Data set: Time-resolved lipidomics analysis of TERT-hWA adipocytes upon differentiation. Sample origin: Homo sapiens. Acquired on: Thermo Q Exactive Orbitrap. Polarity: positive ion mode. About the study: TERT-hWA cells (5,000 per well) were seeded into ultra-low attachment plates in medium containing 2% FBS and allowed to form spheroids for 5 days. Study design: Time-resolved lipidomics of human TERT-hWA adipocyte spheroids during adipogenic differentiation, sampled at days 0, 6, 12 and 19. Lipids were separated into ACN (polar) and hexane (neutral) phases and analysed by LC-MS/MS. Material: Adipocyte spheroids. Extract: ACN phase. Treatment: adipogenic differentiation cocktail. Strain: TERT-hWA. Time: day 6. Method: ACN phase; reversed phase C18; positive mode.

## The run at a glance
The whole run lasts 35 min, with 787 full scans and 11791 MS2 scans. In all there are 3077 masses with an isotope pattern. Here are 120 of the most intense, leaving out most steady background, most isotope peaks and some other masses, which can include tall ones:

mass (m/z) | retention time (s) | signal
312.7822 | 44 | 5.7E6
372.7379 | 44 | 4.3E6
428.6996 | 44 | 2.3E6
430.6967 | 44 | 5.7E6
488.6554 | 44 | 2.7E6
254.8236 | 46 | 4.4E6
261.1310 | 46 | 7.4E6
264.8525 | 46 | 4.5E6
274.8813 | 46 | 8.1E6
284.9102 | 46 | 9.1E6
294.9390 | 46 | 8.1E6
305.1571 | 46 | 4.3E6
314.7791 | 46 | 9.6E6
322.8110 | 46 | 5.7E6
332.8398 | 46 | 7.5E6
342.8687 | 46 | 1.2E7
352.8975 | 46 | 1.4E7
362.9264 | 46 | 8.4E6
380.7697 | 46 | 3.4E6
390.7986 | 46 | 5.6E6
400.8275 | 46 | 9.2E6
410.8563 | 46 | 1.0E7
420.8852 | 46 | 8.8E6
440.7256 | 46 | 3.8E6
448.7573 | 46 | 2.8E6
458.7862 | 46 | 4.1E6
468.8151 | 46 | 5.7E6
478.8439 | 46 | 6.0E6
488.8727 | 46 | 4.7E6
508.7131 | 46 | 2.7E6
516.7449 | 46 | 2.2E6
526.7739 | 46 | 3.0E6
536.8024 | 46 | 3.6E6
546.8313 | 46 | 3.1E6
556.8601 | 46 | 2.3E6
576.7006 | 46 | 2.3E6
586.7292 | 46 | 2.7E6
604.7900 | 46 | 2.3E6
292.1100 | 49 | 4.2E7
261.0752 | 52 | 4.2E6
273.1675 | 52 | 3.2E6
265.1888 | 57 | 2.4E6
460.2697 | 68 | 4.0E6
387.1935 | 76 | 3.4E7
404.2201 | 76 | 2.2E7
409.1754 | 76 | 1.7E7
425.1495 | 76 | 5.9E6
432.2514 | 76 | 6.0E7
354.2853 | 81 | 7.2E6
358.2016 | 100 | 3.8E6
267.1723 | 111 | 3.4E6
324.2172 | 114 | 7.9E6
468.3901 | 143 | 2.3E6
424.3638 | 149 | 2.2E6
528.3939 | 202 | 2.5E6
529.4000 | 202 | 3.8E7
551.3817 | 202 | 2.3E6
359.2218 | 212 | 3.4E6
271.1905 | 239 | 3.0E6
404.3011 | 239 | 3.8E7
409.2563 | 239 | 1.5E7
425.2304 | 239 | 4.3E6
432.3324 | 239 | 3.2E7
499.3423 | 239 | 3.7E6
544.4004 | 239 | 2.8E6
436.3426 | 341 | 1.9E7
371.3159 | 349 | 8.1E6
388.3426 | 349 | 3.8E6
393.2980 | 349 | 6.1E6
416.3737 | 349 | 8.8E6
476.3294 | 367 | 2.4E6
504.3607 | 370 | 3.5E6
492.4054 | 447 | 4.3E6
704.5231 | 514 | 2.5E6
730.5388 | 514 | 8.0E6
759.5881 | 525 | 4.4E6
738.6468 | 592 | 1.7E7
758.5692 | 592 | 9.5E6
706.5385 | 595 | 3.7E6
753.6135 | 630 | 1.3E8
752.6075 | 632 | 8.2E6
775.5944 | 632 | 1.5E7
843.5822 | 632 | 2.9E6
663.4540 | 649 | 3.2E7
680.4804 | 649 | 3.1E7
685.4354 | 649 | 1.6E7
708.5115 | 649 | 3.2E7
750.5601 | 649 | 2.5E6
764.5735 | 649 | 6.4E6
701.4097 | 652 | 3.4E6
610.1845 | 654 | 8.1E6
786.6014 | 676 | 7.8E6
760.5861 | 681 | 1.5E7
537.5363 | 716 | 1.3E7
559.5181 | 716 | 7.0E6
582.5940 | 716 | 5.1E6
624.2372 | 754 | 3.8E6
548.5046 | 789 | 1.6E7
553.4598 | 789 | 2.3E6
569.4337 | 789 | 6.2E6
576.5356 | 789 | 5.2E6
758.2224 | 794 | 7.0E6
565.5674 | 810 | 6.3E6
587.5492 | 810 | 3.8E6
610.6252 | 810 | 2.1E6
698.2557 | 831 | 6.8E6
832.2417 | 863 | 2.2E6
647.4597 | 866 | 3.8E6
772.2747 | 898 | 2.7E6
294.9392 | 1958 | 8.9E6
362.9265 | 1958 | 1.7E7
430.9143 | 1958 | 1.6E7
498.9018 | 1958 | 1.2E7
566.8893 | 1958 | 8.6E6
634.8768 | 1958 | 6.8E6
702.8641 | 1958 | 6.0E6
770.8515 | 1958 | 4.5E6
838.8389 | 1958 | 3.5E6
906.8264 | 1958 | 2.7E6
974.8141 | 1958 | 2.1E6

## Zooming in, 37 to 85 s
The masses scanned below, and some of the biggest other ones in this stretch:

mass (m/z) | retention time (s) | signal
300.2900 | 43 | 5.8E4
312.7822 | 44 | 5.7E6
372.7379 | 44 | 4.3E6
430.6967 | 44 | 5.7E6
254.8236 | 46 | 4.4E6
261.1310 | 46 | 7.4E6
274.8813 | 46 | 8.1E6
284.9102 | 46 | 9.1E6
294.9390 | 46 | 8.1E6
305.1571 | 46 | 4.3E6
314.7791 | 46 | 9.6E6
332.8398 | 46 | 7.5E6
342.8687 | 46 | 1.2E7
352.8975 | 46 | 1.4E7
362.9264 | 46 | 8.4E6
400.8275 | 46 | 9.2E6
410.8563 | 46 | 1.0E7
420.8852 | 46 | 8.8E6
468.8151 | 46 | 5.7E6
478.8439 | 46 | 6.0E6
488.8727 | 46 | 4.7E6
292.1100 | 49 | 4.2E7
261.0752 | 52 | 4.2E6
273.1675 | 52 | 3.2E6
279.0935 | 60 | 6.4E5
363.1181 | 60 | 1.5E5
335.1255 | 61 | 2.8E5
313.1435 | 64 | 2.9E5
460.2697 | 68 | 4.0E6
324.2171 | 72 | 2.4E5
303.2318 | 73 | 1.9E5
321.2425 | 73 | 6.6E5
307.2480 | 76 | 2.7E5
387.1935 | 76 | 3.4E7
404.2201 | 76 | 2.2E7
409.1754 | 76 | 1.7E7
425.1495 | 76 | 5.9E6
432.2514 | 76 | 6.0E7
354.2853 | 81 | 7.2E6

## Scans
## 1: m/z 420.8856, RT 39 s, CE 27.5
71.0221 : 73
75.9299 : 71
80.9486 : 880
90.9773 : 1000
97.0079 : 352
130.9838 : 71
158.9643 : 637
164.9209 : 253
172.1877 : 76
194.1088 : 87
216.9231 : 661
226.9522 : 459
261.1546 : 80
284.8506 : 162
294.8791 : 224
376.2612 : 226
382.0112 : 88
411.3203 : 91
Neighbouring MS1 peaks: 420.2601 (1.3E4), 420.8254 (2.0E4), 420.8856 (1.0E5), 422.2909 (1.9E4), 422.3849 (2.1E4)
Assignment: Likely inorganic or metal-containing ion. Confidence 0.80.

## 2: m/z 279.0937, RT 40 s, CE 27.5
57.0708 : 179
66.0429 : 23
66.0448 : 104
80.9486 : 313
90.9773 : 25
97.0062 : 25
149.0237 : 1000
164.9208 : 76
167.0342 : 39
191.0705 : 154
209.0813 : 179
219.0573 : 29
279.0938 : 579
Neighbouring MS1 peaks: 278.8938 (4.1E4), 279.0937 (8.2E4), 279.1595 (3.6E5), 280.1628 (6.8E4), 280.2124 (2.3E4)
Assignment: Tentative composition C18H16OP+. Much of the strong signal is not assigned to this ion. The spectrum may be mixed.

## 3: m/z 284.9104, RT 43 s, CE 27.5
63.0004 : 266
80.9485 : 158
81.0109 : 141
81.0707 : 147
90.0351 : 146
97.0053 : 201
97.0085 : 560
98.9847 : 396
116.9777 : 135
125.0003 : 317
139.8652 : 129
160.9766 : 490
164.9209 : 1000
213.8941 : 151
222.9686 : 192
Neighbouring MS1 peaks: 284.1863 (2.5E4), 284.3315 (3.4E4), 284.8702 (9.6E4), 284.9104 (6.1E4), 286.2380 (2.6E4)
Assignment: Likely inorganic or metal-containing ion. Confidence 0.80. The spectrum may be mixed.

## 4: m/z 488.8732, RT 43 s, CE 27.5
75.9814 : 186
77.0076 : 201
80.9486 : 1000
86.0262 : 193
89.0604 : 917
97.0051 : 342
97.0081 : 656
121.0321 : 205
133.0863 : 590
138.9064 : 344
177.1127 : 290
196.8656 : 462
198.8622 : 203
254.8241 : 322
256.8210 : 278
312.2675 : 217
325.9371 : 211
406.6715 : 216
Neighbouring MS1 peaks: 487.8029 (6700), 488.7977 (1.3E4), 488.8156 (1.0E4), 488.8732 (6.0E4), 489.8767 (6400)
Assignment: Likely inorganic or metal-containing ion. This scan alone may not settle the call. Confidence 0.78.

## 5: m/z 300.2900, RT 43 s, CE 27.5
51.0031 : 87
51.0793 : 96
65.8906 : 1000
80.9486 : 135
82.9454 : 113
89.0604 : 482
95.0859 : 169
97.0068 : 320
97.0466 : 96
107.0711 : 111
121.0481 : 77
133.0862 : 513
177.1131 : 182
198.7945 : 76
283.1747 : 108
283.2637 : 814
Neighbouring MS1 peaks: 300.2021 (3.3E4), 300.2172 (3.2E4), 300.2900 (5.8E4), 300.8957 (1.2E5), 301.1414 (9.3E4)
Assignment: Tentative composition C18H38NO2+. Much of the strong signal is not assigned to this ion. The spectrum may be mixed.

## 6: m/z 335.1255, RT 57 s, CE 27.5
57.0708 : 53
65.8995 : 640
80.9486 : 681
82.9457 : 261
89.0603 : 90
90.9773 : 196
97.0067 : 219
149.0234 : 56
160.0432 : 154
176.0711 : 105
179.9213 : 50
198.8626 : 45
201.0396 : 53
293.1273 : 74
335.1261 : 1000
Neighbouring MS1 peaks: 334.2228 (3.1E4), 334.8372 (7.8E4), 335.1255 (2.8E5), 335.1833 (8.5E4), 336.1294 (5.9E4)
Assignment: Ion formula C19H20NaO4+; adduct and structure open. Another ion of the same compound would help confirm this. Much of the strong signal is not assigned to this ion. The spectrum may be mixed.

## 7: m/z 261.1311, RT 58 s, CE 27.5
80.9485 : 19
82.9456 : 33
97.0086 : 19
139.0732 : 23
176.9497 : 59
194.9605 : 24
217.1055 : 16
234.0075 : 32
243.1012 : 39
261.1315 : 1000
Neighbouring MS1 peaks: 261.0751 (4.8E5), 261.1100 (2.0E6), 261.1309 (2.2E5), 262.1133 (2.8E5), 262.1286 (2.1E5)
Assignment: Ion formula C10H22NaO6+; adduct and structure open. This scan alone may not settle the call. The spectrum may be mixed.

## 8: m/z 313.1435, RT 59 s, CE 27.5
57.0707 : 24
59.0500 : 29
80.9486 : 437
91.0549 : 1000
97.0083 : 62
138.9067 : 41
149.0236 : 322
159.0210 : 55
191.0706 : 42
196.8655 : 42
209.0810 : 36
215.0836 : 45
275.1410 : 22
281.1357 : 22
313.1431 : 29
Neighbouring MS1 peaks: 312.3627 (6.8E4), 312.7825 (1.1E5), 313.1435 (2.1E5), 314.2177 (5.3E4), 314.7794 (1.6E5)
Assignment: [M+H]+ of C19H20O4; a weak lead is Benzyl butyl phthalate, CCCCOC(=O)c1ccccc1C(=O)OCc1ccccc1 or something close to it. Confidence 0.56. Likely class: Benzene and substituted derivatives. This scan alone may not settle the call. The spectrum may be mixed.
Peak assignments:
  313.1431: precursor
  191.0706: C11H11O3+
  149.0236: C8H5O3+
  91.0549: C7H7+
Structure candidates for C19H20O4 [M+H]+, most likely first:
  Benzyl butyl phthalate, CCCCOC(=O)c1ccccc1C(=O)OCc1ccccc1 0.35
  none of these 0.65

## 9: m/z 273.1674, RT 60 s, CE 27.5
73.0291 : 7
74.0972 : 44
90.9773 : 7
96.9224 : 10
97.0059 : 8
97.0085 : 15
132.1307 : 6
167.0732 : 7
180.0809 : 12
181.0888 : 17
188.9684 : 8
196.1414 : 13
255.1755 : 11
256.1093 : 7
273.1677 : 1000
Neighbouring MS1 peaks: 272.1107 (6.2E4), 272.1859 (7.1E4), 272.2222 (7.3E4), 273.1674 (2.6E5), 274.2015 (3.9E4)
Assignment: Ion formula C12H26NaO5+; adduct and structure open. Another ion of the same compound would help confirm this.

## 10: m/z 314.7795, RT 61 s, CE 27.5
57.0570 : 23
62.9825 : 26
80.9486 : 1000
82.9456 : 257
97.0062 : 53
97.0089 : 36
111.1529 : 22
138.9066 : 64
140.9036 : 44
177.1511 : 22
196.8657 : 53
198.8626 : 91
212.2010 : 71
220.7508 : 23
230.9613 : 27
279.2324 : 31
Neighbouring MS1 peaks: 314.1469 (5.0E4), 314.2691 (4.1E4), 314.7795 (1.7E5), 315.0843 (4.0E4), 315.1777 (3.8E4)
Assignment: Likely inorganic or metal-containing ion. Confidence 0.80. The spectrum may be mixed.

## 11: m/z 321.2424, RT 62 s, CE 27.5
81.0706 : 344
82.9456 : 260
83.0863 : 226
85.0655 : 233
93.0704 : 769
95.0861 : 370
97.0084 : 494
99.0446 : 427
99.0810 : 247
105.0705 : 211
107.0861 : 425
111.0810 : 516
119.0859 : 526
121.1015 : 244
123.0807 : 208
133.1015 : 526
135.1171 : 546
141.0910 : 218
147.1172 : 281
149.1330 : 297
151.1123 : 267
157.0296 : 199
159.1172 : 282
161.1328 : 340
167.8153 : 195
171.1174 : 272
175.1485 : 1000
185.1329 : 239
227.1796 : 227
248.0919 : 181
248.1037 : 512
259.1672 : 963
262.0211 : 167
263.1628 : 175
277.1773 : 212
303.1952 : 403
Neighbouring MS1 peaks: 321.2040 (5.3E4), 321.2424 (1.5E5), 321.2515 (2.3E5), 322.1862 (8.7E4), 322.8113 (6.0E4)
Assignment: Small ions: 161.1328 C12H17+, 159.1172 C12H15+, 151.1123 C10H15O+, 149.1330 C11H17+, 147.1172 C11H15+, 141.0910 C8H13O2+, 135.1171 C10H15+, 133.1015 C10H13+, 123.0807 C8H11O+, 121.1015 C9H13+, 119.0859 C9H11+, 111.0810 C7H11O+, 107.0861 C8H11+, 105.0705 C8H9+, 99.0810 C6H11O+, 99.0446 C5H7O2+, 95.0861 C7H11+, 93.0704 C7H9+, 85.0655 C5H9O+. The spectrum may be mixed.

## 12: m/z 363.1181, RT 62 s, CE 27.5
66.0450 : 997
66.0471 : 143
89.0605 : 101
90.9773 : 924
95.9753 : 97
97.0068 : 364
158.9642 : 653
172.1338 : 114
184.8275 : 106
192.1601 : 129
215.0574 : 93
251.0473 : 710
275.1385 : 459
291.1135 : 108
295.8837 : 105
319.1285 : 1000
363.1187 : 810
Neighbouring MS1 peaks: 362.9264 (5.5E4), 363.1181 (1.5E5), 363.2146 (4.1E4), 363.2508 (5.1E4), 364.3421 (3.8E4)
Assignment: Losses from the precursor: CO2 to 319.1285. Small ions: 172.1338 C9H18NO2+. The spectrum may be mixed.

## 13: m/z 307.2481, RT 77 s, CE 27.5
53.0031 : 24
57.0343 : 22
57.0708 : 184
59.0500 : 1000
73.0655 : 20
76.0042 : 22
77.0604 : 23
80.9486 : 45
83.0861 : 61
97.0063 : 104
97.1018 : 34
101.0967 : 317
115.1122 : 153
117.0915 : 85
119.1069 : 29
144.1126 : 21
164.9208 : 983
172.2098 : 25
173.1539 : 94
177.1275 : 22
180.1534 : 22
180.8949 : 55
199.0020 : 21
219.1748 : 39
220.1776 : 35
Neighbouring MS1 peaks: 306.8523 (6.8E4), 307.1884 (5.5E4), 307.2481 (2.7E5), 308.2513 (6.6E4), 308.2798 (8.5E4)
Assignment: C16H35O5+; most likely C16H34O5 as [M+H]+. No structure assigned. Confidence 0.99.
Peak assignments:
  173.1539: C10H21O2+
  117.0915: C6H13O2+
  115.1122: C7H15O+
  101.0967: C6H13O+
  83.0861: C6H11+
  59.0500: C3H7O+
  57.0708: C4H9+
Structure candidates for C16H34O5 [M+H]+, most likely first:
  CCCCOCC(C)OCC(C)OCC(C)OCC(C)O 0.16
  3-[3-[3-(3-butoxypropoxy)propoxy]propoxy]propan-1-ol, CCCCOCCCOCCCOCCCOCCCO 0.15
  2-[2-[2-(2-butoxypropoxy)propoxy]propoxy]propan-1-ol, CCCCOC(C)COC(C)COC(C)COC(C)CO 0.04
  none of these 0.65

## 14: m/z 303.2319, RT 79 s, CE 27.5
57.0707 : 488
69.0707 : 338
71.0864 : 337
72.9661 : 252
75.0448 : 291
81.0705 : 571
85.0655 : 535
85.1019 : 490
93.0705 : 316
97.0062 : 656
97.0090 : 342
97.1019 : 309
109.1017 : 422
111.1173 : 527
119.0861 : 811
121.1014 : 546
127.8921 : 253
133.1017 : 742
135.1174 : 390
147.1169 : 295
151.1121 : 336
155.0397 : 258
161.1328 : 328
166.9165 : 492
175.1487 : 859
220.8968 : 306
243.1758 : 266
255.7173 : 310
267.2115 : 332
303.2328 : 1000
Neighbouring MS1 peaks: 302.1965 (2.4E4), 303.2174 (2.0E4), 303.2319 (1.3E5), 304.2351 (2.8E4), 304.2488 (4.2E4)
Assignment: Ion formula C20H31O2+; adduct and structure open. Confidence 1.00.
Peak assignments:
  303.2328: precursor
  267.2115: C20H27+ (loss of 2 H2O)
  243.1758: C17H23O+ (loss of C3H8O)
  175.1487: C13H19+
  161.1328: C12H17+
  151.1121: C10H15O+
  147.1169: C11H15+
  135.1174: C10H15+
  133.1017: C10H13+
  121.1014: C9H13+
  119.0861: C9H11+
  111.1173: C8H15+
  109.1017: C8H13+
  97.1019: C7H13+
  93.0705: C7H9+
  85.1019: C6H13+
  85.0655: C5H9O+
  81.0705: C6H9+
  75.0448: C3H7O2+
  71.0864: C5H11+
  69.0707: C5H9+
  57.0707: C4H9+
Structure candidates for C20H30O2 [M+H]+, most likely first:
  pentacycloanammoxic acid, O=C(O)CCCCCCCC1CC2C1C1C3C4CCC4C3C21 0.04
  CC1(CCCCCCC(=O)O)CC2CC1C1C3C=CC(C3)C21 0.04
  C=CC1(C)C=C2CCC3C(C)(C(=O)O)CCCC3(C)C2CC1 0.03
  none of these 0.89

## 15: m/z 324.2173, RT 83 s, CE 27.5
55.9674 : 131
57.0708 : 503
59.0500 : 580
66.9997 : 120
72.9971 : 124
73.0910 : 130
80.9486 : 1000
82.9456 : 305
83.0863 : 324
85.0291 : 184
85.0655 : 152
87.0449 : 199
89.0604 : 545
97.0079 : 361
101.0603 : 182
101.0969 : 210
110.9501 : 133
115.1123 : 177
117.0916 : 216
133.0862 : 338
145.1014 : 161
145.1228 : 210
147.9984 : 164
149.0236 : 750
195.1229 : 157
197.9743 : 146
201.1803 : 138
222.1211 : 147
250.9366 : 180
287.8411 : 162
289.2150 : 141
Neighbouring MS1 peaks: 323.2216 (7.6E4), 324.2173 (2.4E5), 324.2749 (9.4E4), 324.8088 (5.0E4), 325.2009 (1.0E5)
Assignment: Tentative composition C18H30NO4+. Confidence 0.77.
Peak assignments:
  149.0236: C8H5O3+
  145.1228: C8H17O2+
  145.1014: C11H13+
  117.0916: C6H13O2+
  115.1123: C7H15O+
  101.0969: C6H13O+
  101.0603: C5H9O2+
  87.0449: C4H7O2+
  85.0655: C5H9O+
  85.0291: C4H5O2+
  83.0863: C6H11+
  59.0500: C3H7O+
  57.0708: C4H9+

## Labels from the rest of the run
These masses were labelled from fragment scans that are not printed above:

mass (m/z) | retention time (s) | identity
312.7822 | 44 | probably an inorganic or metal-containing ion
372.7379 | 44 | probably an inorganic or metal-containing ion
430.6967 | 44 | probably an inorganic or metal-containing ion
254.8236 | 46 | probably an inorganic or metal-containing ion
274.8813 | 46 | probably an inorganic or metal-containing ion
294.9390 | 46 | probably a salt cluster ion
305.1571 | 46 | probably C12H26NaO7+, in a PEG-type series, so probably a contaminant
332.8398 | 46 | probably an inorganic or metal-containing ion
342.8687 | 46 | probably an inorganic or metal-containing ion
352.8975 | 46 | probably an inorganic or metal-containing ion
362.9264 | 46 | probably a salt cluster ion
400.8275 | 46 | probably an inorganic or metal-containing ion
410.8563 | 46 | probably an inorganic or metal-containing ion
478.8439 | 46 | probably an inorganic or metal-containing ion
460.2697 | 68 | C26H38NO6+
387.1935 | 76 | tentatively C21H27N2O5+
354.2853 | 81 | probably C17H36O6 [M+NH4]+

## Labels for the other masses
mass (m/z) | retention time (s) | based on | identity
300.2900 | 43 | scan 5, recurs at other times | tentatively C18H38NO2+ (the spectrum may be mixed) (perhaps background, or a peak's tail)
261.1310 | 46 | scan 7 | probably C10H22NaO6+ (the spectrum may be mixed), in a PEG-type series, so probably a contaminant
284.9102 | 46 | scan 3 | probably an inorganic or metal-containing ion
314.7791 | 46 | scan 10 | probably an inorganic or metal-containing ion
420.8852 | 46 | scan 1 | probably an inorganic or metal-containing ion
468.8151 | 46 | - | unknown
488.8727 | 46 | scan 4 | probably an inorganic or metal-containing ion
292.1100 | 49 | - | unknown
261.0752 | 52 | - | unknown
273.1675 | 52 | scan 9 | probably C12H26NaO5+
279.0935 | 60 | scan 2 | tentatively C18H16OP+ (the spectrum may be mixed)
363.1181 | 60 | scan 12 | unknown
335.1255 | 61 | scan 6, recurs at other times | probably C19H20NaO4+ (the spectrum may be mixed) (perhaps background, or a peak's tail)
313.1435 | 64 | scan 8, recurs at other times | tentatively Benzyl butyl phthalate or an isomer, C19H20O4 [M+H]+ (the spectrum may be mixed), usually a lab contaminant (perhaps background, or a peak's tail)
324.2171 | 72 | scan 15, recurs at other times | tentatively C18H30NO4+ (perhaps background, or a peak's tail)
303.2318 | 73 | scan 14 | C20H31O2+
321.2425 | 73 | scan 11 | unknown
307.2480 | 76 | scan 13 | probably C16H34O5 [M+H]+
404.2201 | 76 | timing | probably [M+NH4]+ of the molecule that gives 387.1935 (tentatively C21H26N2O5)
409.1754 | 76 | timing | probably [M+Na]+ of the molecule that gives 387.1935 (tentatively C21H26N2O5)
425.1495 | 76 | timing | probably [M+K]+ of the molecule that gives 387.1935 (tentatively C21H26N2O5)
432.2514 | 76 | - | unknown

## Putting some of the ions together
- At 76 s, 4 masses probably come from one molecule, C21H26N2O5: 387.1935 [M+H]+, 409.1754 [M+Na]+, 404.2201 [M+NH4]+ and 425.1495 [M+K]+.